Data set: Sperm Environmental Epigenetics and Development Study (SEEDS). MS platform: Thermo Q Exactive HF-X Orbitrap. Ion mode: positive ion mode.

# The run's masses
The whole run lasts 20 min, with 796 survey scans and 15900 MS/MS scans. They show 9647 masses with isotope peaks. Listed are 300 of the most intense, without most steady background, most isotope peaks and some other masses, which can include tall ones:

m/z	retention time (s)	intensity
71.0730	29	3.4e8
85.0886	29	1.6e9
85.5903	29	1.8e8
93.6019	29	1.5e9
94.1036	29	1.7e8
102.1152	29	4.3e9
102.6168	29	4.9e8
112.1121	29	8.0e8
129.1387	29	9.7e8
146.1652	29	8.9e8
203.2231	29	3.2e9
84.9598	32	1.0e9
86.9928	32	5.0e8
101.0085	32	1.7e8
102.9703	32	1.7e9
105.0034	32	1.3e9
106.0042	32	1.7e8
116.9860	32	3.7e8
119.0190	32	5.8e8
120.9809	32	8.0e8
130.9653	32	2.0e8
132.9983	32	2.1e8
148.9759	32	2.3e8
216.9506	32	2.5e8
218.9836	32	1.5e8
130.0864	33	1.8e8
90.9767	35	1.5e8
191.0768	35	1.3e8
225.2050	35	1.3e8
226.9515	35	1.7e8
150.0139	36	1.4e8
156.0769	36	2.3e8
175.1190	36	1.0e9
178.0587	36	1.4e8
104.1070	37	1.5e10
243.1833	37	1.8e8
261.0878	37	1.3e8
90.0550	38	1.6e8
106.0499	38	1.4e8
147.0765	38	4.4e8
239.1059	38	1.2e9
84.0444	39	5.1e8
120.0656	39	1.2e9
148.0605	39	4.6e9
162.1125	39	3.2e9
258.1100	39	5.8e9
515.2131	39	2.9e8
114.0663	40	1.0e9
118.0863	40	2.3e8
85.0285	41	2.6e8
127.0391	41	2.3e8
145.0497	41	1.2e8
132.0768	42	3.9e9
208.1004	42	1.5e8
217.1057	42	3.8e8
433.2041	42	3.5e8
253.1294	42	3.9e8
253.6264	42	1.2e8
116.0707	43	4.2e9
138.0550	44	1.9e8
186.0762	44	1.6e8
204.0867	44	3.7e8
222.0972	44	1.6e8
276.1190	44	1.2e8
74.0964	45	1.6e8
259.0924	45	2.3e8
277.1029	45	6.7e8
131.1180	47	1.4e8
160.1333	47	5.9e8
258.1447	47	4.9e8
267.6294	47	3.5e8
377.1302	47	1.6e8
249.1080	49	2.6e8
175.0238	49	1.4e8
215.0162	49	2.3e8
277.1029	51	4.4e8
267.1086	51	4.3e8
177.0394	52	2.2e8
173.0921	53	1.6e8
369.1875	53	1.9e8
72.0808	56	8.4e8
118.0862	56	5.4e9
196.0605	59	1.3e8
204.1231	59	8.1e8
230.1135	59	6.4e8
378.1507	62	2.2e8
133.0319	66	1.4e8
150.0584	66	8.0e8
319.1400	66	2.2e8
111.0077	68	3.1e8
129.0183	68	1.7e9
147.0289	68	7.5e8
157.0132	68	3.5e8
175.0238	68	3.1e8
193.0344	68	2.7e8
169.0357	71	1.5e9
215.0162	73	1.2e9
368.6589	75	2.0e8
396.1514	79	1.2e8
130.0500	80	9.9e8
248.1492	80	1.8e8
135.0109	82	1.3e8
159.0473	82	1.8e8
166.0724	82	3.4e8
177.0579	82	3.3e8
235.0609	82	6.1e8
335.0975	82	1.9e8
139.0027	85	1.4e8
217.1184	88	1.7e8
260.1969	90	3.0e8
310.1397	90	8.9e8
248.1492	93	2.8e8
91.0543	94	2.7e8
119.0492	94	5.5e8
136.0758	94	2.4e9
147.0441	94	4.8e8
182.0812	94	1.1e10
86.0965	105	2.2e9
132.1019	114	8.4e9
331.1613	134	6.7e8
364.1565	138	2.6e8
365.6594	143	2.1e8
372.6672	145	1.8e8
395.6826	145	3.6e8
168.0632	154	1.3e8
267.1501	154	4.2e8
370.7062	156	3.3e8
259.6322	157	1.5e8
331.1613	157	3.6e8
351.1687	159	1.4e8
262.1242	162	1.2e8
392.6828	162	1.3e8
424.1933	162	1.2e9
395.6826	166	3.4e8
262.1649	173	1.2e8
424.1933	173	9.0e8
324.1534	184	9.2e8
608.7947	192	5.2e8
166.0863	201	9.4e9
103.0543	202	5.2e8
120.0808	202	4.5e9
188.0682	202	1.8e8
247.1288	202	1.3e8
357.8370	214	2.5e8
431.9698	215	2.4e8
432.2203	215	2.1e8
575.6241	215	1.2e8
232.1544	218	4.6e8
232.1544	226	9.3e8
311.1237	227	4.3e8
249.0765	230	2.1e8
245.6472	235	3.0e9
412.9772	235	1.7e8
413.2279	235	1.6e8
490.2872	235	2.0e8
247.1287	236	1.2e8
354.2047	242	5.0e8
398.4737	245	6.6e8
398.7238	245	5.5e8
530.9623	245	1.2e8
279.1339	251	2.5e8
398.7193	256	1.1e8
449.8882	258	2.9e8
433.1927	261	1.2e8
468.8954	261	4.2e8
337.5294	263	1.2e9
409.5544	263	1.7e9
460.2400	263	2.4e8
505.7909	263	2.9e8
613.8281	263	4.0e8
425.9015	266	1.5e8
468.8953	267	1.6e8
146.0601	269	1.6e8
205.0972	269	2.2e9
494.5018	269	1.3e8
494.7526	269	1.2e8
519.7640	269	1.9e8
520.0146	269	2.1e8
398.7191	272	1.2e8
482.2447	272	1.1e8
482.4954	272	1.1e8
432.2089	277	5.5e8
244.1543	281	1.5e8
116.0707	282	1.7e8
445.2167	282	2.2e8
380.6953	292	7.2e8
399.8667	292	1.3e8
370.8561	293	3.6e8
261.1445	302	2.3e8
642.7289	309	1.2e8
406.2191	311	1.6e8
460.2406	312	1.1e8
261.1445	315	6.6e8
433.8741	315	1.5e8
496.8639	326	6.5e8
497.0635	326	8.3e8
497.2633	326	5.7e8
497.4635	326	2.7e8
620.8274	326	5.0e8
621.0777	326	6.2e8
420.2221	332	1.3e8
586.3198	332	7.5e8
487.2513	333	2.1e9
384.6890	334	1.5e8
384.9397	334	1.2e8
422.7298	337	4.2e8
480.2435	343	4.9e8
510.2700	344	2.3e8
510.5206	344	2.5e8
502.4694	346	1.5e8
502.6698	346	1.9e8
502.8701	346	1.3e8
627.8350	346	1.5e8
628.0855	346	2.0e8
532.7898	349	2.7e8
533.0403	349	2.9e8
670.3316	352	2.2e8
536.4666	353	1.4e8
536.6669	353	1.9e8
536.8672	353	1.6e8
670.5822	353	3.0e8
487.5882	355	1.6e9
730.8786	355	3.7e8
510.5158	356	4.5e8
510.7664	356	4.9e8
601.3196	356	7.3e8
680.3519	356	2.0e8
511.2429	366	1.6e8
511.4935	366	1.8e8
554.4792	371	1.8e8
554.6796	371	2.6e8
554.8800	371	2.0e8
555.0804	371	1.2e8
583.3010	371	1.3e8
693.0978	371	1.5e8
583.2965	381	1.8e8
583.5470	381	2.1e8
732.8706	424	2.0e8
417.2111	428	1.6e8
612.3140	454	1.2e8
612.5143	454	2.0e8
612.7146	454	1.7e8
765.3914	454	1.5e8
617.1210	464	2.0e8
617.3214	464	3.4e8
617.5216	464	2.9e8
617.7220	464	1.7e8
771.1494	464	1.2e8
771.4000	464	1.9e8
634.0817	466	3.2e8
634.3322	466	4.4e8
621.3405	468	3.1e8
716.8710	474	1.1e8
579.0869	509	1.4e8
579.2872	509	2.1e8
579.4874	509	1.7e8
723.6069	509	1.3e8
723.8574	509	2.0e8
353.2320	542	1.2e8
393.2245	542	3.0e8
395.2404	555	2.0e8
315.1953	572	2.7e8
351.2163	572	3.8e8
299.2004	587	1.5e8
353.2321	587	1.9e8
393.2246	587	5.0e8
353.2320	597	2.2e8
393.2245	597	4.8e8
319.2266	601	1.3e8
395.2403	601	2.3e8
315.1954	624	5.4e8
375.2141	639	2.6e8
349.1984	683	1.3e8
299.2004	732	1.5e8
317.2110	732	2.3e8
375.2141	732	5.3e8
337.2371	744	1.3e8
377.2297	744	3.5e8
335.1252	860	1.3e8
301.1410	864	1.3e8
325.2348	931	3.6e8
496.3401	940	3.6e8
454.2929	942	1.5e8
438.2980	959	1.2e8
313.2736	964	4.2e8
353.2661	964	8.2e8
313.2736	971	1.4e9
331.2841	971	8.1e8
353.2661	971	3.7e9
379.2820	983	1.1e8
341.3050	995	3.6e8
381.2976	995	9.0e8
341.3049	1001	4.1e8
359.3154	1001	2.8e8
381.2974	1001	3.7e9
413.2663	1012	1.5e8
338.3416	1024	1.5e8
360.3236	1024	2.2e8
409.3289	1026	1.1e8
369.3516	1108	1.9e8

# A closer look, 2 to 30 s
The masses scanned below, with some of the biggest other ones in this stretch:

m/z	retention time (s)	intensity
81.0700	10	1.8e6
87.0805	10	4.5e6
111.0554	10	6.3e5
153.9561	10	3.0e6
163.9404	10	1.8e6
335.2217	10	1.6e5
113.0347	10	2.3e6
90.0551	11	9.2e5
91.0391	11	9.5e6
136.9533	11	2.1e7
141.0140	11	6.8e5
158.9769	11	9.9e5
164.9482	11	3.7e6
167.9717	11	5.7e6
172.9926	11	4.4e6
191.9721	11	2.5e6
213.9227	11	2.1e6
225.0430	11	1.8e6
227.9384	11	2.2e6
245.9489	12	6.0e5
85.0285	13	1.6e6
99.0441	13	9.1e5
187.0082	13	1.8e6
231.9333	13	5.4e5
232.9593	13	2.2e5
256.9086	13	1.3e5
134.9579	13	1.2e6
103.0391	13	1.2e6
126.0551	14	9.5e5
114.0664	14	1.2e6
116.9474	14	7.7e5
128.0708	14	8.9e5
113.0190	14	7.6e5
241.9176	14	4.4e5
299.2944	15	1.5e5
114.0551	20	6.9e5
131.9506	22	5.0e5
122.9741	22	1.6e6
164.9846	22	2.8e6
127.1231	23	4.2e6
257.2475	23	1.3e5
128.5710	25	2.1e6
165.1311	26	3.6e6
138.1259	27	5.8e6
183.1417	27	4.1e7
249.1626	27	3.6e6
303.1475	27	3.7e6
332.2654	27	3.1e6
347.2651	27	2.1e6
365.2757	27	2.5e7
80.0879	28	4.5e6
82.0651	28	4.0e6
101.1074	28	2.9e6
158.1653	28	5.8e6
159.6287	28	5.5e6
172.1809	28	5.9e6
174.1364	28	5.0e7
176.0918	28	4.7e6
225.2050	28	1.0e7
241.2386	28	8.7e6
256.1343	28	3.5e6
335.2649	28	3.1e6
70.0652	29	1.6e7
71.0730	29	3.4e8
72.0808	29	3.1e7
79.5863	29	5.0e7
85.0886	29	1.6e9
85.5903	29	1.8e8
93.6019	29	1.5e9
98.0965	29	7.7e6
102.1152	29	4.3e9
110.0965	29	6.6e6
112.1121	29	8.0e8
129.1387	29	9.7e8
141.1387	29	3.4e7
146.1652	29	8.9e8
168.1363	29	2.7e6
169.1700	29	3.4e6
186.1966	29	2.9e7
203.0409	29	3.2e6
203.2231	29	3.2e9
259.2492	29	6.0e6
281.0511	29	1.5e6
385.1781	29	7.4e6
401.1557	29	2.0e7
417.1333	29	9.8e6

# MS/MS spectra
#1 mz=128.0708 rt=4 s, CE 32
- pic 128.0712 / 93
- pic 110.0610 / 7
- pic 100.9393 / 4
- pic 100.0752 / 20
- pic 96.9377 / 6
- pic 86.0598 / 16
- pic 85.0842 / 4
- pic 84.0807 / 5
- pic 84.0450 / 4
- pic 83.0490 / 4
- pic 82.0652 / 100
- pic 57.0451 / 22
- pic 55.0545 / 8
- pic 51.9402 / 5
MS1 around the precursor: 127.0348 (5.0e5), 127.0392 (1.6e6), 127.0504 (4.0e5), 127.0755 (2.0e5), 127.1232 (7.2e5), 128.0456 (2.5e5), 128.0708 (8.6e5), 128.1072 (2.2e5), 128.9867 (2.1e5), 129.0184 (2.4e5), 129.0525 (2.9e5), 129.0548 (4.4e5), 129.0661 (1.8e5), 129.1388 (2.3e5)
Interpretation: The ion is C6H10NO2+. Likely class: Carboxylic acids and derivatives.
Annotated peaks: 128.0712 precursor; 110.0610 C6H8NO+ (loss of H2O); 100.0752 C5H10NO+ (loss of CO); 86.0598 C4H8NO+ (loss of C2H2O); 84.0807 C5H10N+ (loss of CO2); 84.0450 C4H6NO+ (loss of C2H4O); 82.0652 C5H8N+ (loss of CH2O2); 55.0545 C4H7+ (loss of C2H3NO2)

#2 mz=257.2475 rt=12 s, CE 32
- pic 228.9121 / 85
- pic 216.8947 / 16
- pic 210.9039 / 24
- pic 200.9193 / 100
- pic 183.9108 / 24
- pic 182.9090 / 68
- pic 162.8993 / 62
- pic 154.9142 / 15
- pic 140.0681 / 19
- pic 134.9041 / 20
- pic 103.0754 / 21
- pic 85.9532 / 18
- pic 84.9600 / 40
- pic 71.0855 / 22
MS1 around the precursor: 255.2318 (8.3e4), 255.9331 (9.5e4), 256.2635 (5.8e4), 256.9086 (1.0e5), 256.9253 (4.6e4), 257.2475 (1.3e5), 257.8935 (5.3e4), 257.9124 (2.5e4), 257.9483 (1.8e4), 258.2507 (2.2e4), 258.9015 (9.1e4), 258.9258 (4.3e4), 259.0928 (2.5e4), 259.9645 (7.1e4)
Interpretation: Fragments with one fitting formula: 103.0754 C5H11O2+, 71.0855 C5H11+. No confident formula. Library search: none. The spectrum may be mixed.

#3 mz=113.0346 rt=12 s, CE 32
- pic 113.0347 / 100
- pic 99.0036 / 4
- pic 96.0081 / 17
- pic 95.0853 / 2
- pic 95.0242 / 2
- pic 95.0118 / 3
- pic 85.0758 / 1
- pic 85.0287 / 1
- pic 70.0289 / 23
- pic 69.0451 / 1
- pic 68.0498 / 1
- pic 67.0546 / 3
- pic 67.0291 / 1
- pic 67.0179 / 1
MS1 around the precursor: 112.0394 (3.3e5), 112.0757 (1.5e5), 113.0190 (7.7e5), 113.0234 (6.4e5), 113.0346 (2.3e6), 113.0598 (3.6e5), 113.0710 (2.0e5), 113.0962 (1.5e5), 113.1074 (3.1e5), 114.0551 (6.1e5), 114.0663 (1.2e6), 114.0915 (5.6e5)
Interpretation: Likely formula C4H4N2O2 ([M+H]+, ion C4H5N2O2+). Likely class: Diazines.
Ranked candidates for C4H4N2O2 [M+H]+: 0.37 Uracil, O=c1cc[nH]c(=O)[nH]1; 0.63 something else
Annotated peaks: 113.0347 precursor; 96.0081 C4H2NO2+ (loss of NH3); 95.0242 C4H3N2O+ (loss of H2O); 70.0289 C3H4NO+ (loss of HNCO); 69.0451 C3H5N2+ (loss of CO2); 67.0291 C3H3N2+ (loss of CH2O2)

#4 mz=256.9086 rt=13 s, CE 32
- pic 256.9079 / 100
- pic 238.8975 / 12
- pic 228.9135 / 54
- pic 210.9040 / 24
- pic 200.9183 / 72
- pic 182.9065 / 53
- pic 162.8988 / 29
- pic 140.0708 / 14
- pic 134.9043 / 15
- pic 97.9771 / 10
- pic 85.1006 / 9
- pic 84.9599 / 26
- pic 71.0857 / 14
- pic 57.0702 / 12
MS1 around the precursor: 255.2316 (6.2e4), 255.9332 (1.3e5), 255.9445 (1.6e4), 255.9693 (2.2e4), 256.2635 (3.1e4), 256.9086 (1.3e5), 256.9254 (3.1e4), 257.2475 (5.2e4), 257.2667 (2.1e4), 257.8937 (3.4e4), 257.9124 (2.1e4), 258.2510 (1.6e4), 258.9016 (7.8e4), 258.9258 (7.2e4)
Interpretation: Reads as inorganic or metal-containing ion. The spectrum may be mixed.

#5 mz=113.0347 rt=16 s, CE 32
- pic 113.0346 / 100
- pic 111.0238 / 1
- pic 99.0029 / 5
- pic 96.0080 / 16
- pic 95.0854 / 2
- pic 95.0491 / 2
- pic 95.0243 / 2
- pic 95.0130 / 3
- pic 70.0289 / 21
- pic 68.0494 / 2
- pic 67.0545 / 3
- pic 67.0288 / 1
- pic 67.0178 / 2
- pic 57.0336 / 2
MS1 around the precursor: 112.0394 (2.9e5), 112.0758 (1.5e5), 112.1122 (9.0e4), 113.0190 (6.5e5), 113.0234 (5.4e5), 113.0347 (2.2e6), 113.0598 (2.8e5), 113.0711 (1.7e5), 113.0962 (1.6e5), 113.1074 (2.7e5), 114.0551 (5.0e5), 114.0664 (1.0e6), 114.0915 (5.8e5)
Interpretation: Likely formula C4H4N2O2 ([M+H]+, ion C4H5N2O2+).
Ranked candidates for C4H4N2O2 [M+H]+: 0.36 Uracil, O=c1cc[nH]c(=O)[nH]1; 0.64 something else
Annotated peaks: 113.0346 precursor; 96.0080 C4H2NO2+ (loss of NH3); 95.0243 C4H3N2O+ (loss of H2O); 70.0289 C3H4NO+ (loss of HNCO); 67.0288 C3H3N2+ (loss of CH2O2); 57.0336 C3H5O+ (loss of CN2O)

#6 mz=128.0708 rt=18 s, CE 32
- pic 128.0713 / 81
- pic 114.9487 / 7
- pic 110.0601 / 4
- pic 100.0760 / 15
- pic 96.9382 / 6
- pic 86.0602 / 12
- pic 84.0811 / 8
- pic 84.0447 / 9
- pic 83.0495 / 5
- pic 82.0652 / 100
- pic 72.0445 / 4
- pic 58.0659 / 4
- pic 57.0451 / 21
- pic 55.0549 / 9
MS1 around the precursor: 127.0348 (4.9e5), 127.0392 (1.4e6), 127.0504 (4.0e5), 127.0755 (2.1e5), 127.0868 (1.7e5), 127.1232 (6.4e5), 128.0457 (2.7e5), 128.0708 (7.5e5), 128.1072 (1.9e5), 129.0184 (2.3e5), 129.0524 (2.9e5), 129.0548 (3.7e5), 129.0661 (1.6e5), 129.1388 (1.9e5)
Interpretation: The ion is C6H10NO2+.
Ranked candidates: 0.12 2,3,4,5-tetrahydropyridine-2-carboxylic acid, O=C(O)C1CCCC=N1 as [M+H]+; 0.06 O=C(O)C1CCC(O)CN1 as [M+H-H2O]+; 0.04 Allysine, NC(CCCC=O)C(=O)O as [M+H-H2O]+; 0.78 something else
Annotated peaks: 128.0713 precursor; 110.0601 C6H8NO+ (loss of H2O); 100.0760 C5H10NO+ (loss of CO); 86.0602 C4H8NO+ (loss of C2H2O); 84.0811 C5H10N+ (loss of CO2); 84.0447 C4H6NO+ (loss of C2H4O); 83.0495 C5H7O+ (loss of CH3NO); 82.0652 C5H8N+ (loss of CH2O2); 58.0659 C3H8N+ (loss of C3H2O2); 55.0549 C4H7+ (loss of C2H3NO2)

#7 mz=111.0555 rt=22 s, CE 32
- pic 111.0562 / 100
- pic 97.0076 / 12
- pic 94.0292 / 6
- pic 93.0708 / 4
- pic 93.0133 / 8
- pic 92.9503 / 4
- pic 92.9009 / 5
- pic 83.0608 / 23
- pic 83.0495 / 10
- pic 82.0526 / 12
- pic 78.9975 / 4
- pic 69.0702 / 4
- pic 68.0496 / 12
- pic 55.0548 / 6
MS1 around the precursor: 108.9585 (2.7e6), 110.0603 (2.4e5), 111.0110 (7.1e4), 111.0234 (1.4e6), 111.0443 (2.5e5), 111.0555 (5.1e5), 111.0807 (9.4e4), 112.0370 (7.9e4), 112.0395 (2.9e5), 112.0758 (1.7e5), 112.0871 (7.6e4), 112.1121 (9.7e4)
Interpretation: Likely formula C5H6N2O ([M+H]+, ion C5H7N2O+). The spectrum may be mixed.
Ranked candidates for C5H6N2O [M+H]+: 0.17 Imidazole-4-acetaldehyde, O=CCc1c[nH]cn1; 0.83 something else
Annotated peaks: 111.0562 precursor; 94.0292 C5H4NO+ (loss of NH3); 83.0608 C4H7N2+ (loss of CO); 68.0496 C4H6N+ (loss of HNCO); 55.0548 C4H7+ (loss of CN2O)

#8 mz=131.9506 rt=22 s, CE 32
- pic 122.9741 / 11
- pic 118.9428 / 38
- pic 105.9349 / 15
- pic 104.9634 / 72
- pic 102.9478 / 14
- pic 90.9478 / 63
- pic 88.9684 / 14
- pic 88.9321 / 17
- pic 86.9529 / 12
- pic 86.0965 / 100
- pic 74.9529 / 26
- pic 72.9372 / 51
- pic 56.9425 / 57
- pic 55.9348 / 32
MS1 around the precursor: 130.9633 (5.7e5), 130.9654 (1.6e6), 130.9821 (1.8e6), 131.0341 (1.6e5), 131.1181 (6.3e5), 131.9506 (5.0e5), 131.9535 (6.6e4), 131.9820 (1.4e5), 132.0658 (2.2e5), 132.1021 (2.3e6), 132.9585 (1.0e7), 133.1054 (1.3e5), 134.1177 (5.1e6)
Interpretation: Reads as inorganic or metal-containing ion. The spectrum may be mixed.

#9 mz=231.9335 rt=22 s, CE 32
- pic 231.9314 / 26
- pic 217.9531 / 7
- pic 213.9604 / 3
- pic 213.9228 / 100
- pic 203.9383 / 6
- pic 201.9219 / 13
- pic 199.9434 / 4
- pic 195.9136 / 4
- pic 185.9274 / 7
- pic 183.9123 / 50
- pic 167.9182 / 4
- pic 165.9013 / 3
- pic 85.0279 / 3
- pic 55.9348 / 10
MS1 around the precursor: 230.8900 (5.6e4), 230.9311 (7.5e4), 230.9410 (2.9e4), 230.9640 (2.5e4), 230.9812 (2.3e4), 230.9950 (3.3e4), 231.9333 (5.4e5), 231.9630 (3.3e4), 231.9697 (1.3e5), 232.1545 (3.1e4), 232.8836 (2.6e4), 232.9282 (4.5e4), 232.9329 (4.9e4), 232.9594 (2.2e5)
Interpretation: Reads as inorganic or metal-containing ion.

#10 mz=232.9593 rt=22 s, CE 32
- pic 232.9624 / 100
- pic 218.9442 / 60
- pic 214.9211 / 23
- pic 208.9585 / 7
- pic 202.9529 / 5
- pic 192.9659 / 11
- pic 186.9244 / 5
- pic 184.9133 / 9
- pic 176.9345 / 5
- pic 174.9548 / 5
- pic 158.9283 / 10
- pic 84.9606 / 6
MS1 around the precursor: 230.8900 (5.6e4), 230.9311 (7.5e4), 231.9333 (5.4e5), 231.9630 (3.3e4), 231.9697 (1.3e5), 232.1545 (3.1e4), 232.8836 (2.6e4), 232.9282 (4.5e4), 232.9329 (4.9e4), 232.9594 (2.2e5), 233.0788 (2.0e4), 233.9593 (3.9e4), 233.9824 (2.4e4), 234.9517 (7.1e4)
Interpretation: Reads as inorganic or metal-containing ion.

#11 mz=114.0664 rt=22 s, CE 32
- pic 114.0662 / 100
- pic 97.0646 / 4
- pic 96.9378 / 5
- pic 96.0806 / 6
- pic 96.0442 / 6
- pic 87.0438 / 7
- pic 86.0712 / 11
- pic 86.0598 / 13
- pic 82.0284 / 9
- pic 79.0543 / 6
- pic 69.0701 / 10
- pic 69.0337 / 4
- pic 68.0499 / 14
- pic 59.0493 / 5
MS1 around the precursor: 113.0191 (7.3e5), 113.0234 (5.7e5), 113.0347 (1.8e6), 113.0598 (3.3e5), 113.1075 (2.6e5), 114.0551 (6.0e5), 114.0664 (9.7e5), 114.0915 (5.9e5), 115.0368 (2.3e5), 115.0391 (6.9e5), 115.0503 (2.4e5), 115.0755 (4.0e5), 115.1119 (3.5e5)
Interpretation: The ion is C4H8N3O+. The spectrum may be mixed.

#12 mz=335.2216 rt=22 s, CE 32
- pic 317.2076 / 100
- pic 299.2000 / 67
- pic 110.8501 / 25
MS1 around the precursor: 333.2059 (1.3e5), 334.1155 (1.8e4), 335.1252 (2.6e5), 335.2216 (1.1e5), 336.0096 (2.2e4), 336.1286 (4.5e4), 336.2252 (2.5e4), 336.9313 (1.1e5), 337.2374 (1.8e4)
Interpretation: The ion is C20H31O4+. The spectrum may be mixed.

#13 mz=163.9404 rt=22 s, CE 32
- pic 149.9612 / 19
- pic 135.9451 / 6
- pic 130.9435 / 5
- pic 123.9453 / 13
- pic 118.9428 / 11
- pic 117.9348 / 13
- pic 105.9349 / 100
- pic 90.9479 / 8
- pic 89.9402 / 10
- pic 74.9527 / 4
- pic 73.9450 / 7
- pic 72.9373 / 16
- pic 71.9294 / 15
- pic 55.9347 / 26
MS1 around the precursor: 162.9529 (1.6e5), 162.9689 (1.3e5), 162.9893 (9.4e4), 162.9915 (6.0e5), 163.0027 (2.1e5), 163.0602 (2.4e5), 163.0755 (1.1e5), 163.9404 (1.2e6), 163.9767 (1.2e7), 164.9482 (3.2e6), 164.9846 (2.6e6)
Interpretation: Reads as inorganic or metal-containing ion. The spectrum may be mixed.

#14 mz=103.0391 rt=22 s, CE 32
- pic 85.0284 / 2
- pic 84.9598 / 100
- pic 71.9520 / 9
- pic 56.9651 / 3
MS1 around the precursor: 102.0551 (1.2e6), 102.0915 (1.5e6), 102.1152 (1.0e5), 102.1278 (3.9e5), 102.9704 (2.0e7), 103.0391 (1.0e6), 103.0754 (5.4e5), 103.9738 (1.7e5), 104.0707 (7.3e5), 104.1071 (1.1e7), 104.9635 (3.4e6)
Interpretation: Likely formula C4H6O3 ([M+H]+, ion C4H7O3+). Much of the strong signal is not assigned to this ion. The spectrum may be mixed.

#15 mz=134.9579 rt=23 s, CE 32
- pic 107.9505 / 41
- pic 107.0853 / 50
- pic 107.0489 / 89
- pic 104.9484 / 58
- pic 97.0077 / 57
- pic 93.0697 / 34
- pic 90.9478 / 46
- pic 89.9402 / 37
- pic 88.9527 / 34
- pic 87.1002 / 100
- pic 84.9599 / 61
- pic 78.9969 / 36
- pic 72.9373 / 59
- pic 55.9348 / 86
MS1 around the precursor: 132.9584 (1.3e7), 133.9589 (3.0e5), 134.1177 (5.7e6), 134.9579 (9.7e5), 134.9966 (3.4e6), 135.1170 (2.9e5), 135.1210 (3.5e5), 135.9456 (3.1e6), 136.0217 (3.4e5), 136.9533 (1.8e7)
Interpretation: Reads as inorganic or metal-containing ion. The spectrum may be mixed.

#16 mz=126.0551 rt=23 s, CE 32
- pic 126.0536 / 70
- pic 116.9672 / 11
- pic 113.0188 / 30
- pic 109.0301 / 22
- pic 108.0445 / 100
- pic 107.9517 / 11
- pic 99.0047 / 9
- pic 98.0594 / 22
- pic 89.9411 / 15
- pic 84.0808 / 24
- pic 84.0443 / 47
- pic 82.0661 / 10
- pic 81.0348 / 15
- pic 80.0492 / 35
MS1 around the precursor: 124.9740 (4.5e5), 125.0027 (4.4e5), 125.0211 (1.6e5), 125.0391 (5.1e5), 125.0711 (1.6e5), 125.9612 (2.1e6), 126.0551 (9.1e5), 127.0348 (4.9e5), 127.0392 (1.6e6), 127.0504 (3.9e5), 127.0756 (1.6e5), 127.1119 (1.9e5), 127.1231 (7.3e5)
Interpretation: Neutral losses: H2O to 108.0445, C2H2O to 84.0443, CH2O2 to 80.0492. Fragments with one fitting formula: 108.0445 C6H6NO+, 84.0443 C4H6NO+, 80.0492 C5H6N+. Possible markers: 84.0443 (glutamate or glutamine fragment). No confident formula. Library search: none. The spectrum may be mixed.

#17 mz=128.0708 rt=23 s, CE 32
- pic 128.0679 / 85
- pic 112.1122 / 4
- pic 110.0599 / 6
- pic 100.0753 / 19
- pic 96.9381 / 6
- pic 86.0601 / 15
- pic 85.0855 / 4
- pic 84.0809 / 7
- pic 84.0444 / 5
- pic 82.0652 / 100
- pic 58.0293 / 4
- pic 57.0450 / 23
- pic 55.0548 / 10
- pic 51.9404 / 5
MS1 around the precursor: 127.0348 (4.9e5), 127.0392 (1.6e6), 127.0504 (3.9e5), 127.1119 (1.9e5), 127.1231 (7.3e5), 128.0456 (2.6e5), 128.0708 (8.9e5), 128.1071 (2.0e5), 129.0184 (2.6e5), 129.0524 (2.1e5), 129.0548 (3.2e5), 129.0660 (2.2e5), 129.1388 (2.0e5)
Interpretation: Neutral losses: CH2O2 to 82.0652. Candidate ion formulas, none certain: C6H10NO2+, score 0.94. Top candidate: [M+H]+ of C6H9NO2. Under C6H10NO2+: assigned product ions: 110.0599 C6H8NO+, 100.0753 C5H10NO+, 86.0601 C4H8NO+, 84.0809 C5H10N+, 84.0444 C4H6NO+, 82.0652 C5H8N+, 58.0293 C2H4NO+, 55.0548 C4H7+. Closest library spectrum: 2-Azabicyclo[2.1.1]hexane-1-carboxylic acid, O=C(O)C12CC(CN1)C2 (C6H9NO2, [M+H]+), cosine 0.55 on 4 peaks; too weak to name it. The spectrum may be mixed.

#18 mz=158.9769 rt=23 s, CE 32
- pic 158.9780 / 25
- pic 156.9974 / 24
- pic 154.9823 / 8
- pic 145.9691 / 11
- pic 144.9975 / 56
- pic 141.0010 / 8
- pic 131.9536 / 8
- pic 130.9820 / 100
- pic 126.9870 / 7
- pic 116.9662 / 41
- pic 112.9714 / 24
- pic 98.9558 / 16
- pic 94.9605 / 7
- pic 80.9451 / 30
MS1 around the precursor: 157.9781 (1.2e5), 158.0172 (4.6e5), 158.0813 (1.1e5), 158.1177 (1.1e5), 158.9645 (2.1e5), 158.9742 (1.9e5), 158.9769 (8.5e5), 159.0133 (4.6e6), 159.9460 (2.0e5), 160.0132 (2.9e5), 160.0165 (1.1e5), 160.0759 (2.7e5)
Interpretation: Reads as inorganic or metal-containing ion. The spectrum may be mixed.

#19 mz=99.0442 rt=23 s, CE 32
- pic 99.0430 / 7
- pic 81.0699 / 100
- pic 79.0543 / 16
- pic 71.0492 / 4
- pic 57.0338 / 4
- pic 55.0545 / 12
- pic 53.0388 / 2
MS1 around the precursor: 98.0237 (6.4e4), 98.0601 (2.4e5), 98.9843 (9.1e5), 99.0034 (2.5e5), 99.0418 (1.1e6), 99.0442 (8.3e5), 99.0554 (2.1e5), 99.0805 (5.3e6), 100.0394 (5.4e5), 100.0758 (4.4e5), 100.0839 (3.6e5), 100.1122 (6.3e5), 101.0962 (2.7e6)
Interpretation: Likely formula C5H6O2 ([M+H]+, ion C5H7O2+). Much of the strong signal is not assigned to this ion. The spectrum may be mixed.

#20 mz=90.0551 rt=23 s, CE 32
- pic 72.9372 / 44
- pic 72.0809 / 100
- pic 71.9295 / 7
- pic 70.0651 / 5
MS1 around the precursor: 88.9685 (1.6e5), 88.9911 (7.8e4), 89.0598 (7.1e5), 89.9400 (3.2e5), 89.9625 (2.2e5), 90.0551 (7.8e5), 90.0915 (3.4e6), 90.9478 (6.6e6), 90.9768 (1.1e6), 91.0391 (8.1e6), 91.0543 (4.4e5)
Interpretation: No confident formula. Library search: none. The spectrum may be mixed.

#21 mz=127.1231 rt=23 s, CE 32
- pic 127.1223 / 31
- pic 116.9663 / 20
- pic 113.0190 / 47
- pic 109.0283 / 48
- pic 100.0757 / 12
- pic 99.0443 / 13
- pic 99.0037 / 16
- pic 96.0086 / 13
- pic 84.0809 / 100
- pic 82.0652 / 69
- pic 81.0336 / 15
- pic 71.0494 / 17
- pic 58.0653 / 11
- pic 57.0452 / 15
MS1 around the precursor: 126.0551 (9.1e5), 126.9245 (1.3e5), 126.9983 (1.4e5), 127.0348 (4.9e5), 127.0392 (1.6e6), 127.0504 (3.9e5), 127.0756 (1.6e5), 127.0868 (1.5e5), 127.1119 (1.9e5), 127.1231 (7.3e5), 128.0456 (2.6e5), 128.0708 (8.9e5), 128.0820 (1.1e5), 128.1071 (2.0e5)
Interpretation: The ion is C7H15N2+. This scan alone may not settle the call. The spectrum may be mixed.
Annotated peaks: 127.1223 precursor; 84.0809 C5H10N+ (loss of C2H5N); 82.0652 C5H8N+ (loss of C2H7N); 58.0653 C3H8N+ (loss of C4H7N); 57.0452 C2H5N2+ (loss of C5H10)

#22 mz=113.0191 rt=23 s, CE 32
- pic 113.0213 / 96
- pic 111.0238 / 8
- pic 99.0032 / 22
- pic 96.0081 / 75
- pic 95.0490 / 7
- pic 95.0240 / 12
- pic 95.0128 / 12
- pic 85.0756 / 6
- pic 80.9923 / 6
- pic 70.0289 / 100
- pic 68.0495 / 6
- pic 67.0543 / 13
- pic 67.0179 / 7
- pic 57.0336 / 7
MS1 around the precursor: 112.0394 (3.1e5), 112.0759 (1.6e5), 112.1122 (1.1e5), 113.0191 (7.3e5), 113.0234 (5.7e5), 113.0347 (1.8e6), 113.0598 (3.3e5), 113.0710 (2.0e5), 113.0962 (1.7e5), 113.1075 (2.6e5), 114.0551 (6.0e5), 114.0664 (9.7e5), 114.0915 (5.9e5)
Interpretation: Fragments with one fitting formula: 57.0336 C3H5O+. No confident formula. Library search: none. The spectrum may be mixed.

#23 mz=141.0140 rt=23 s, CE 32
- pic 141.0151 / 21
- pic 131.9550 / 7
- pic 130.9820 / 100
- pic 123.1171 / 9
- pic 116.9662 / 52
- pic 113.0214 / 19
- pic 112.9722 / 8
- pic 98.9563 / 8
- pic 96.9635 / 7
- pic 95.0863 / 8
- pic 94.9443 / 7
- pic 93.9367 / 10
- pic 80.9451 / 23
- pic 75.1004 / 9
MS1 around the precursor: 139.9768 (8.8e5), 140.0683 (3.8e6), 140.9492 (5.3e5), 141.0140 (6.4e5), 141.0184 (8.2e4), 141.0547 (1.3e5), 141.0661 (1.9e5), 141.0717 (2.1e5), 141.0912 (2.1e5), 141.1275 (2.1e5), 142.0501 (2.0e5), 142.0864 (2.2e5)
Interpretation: Reads as inorganic or metal-containing ion. The spectrum may be mixed.

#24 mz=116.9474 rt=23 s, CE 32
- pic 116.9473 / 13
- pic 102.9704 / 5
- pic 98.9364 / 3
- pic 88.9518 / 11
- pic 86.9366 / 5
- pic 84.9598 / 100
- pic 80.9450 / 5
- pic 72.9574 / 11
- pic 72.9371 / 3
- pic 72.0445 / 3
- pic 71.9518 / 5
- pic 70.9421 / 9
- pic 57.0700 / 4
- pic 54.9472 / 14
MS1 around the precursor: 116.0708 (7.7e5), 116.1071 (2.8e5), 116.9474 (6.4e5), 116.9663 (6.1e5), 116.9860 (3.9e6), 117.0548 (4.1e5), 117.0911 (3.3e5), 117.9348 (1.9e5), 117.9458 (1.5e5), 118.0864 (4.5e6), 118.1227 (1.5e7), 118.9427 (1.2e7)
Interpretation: Reads as inorganic or metal-containing ion. The spectrum may be mixed.

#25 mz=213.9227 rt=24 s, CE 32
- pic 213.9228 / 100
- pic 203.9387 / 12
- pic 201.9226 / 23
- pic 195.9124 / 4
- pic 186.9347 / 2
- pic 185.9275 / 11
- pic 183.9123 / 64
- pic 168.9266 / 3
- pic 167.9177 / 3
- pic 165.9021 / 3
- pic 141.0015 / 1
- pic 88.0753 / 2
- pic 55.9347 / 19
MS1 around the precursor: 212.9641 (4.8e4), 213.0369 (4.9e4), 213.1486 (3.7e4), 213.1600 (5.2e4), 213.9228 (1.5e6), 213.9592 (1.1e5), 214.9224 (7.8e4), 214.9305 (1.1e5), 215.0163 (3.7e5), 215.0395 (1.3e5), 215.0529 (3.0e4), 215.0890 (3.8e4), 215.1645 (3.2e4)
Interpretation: Reads as inorganic or metal-containing ion.

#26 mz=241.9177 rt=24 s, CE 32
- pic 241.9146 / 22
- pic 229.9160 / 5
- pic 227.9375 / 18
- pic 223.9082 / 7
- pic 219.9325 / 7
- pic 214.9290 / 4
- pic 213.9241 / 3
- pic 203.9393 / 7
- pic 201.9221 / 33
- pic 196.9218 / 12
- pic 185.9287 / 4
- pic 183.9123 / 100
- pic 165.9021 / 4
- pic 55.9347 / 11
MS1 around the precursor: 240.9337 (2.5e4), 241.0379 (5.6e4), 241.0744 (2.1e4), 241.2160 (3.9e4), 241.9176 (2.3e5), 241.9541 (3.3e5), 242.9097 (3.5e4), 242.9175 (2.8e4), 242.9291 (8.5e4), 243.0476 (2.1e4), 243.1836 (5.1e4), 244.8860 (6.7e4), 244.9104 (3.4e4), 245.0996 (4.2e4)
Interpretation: Reads as inorganic or metal-containing ion. The spectrum may be mixed.

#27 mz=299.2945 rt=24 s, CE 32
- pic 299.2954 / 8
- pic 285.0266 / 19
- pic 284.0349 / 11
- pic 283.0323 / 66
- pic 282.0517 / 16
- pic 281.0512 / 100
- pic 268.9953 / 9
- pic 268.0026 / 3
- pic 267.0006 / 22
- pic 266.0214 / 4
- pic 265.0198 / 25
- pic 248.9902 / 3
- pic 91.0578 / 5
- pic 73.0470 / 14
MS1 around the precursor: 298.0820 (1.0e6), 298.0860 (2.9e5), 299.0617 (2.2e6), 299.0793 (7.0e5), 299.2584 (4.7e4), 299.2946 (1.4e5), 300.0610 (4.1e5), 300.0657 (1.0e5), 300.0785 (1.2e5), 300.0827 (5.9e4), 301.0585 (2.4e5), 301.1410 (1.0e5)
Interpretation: Reads as siloxane background ion. The spectrum may be mixed.

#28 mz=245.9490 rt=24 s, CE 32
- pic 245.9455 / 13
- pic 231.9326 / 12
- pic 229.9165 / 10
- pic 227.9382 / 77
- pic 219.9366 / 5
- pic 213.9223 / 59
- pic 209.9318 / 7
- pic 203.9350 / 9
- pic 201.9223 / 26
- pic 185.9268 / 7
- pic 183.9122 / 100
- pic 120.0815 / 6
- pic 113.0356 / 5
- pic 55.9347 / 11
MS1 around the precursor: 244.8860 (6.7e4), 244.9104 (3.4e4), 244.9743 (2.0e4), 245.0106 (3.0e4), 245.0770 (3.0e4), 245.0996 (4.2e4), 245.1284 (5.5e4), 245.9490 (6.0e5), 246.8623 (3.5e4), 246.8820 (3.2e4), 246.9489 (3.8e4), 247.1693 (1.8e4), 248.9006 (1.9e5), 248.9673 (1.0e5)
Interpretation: Reads as inorganic or metal-containing ion.

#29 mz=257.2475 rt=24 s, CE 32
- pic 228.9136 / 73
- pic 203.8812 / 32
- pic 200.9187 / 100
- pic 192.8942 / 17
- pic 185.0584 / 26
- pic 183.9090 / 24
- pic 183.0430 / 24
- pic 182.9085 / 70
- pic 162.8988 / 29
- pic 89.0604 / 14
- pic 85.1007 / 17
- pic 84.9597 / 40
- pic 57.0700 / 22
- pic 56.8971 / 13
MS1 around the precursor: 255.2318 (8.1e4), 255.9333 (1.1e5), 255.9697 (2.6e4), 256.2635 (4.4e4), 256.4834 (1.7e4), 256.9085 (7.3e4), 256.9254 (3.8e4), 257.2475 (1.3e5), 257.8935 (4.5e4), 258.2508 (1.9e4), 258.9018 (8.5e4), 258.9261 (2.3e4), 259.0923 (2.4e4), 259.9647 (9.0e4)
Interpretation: Tentative composition C16H33O2+. This spectrum alone may not be enough to confirm it. Much of the strong signal is not assigned to this ion. The spectrum may be mixed.

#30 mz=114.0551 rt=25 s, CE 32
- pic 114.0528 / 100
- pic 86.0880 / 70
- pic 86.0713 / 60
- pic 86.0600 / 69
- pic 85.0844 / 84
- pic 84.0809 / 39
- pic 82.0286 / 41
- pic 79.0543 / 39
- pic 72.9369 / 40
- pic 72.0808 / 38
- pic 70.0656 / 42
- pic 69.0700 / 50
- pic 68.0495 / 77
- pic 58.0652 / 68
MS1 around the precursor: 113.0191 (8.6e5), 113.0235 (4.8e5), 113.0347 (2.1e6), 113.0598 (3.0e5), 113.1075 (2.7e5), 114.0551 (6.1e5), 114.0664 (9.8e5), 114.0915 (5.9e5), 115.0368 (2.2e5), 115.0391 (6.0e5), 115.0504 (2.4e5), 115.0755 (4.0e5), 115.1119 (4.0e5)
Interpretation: The ion is C5H8NO2+. This scan alone may not settle the call. The spectrum may be mixed.

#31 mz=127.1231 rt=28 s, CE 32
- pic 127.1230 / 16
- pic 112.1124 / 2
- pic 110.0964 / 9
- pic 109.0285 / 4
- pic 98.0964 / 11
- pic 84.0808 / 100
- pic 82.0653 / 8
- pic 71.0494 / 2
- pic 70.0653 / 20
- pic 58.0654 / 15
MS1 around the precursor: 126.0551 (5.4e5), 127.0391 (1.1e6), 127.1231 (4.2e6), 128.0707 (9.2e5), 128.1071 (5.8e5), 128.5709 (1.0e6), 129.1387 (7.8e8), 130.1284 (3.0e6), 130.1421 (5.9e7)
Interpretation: The ion is C7H15N2+.
Annotated peaks: 127.1230 precursor; 110.0964 C7H12N+ (loss of NH3); 98.0964 C6H12N+ (loss of CH3N); 84.0808 C5H10N+ (loss of C2H5N); 82.0653 C5H8N+ (loss of C2H7N); 70.0653 C4H8N+ (loss of C3H7N); 58.0654 C3H8N+ (loss of C4H7N)

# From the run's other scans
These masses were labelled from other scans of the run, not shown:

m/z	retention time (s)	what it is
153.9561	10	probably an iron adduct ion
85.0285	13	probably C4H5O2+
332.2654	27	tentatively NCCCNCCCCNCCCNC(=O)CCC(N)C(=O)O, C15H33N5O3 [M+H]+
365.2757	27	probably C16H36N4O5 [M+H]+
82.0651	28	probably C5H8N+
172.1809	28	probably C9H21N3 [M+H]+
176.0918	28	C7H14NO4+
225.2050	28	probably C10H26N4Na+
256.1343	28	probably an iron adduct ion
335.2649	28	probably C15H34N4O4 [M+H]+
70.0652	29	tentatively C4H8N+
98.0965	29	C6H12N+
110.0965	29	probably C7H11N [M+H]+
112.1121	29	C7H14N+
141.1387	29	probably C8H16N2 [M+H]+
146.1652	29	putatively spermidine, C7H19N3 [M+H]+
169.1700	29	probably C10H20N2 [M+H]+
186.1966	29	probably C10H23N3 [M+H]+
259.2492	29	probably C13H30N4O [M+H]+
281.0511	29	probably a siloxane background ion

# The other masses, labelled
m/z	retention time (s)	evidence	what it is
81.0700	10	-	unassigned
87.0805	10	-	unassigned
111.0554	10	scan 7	probably C5H6N2O [M+H]+ (the spectrum may be mixed)
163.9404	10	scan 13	probably an inorganic or metal-containing ion
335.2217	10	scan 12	probably C20H31O4+ (the spectrum may be mixed)
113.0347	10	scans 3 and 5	probably C4H4N2O2 [M+H]+
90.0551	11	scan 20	unassigned
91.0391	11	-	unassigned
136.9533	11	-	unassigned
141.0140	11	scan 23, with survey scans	probably an isotope peak of 139.0183
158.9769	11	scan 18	probably an inorganic or metal-containing ion
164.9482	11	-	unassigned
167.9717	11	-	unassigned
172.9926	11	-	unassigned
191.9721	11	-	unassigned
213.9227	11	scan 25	probably an inorganic or metal-containing ion
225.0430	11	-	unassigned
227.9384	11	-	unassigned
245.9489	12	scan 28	probably an inorganic or metal-containing ion
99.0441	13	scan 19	probably C5H6O2 [M+H]+ (the spectrum may be mixed)
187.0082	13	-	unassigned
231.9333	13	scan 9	probably an inorganic or metal-containing ion
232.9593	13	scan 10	probably an inorganic or metal-containing ion
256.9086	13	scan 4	probably an inorganic or metal-containing ion
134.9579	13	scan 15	probably an inorganic or metal-containing ion
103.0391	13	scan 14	probably C4H6O3 [M+H]+ (the spectrum may be mixed)
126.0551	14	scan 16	unassigned
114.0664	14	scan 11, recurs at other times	probably C4H8N3O+ (the spectrum may be mixed) (perhaps background, or a peak's tail)
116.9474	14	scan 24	probably an inorganic or metal-containing ion
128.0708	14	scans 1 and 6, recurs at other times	C6H10NO2+ (perhaps background, or a peak's tail)
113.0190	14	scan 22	unassigned
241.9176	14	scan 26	probably an inorganic or metal-containing ion
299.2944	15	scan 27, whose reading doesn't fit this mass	unassigned
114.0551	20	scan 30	probably C5H8NO2+ (the spectrum may be mixed)
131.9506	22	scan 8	probably an inorganic or metal-containing ion
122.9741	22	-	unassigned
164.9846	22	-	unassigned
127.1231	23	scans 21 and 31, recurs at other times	probably C7H15N2+ (the spectrum may be mixed) (perhaps background, or a peak's tail)
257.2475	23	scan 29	tentatively C16H33O2+ (the spectrum may be mixed)
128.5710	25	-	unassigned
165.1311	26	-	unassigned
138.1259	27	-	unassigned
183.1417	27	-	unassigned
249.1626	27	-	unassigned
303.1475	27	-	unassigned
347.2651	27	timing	probably [M+H-H2O]+ of the molecule that gives 365.2757 (C16H36N4O5)
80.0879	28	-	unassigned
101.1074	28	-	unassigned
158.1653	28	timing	probably [M+NH4]+ of the molecule that gives 141.1387 (C8H16N2)
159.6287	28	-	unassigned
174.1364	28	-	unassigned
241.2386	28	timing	probably [M+H-H2O]+ of the molecule that gives 259.2492 (C13H30N4O)
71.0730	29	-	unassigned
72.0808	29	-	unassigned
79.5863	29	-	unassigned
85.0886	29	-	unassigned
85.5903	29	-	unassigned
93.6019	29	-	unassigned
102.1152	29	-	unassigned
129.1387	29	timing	probably [M+H-NH3]+ of the molecule that gives 146.1652 (putatively spermidine)
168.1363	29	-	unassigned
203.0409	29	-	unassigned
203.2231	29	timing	probably [M+NH4]+ of the molecule that gives 186.1966 (C10H23N3)
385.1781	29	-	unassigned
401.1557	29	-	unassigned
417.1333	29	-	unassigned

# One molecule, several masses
- At 27 s, 2 masses probably come from one molecule, C16H36N4O5: 365.2757 [M+H]+ and 347.2651 [M+H-H2O]+.
- At 29 s, 2 masses probably come from one molecule, putatively spermidine (C7H19N3): 146.1652 [M+H]+ and 129.1387 [M+H-NH3]+.
- At 29 s, 2 masses probably come from one molecule, C8H16N2: 141.1387 [M+H]+ and 158.1653 [M+NH4]+.
- At 29 s, 2 masses probably come from one molecule, C10H23N3: 186.1966 [M+H]+ and 203.2231 [M+NH4]+.
- At 29 s, 2 masses probably come from one molecule, C13H30N4O: 259.2492 [M+H]+ and 241.2386 [M+H-H2O]+.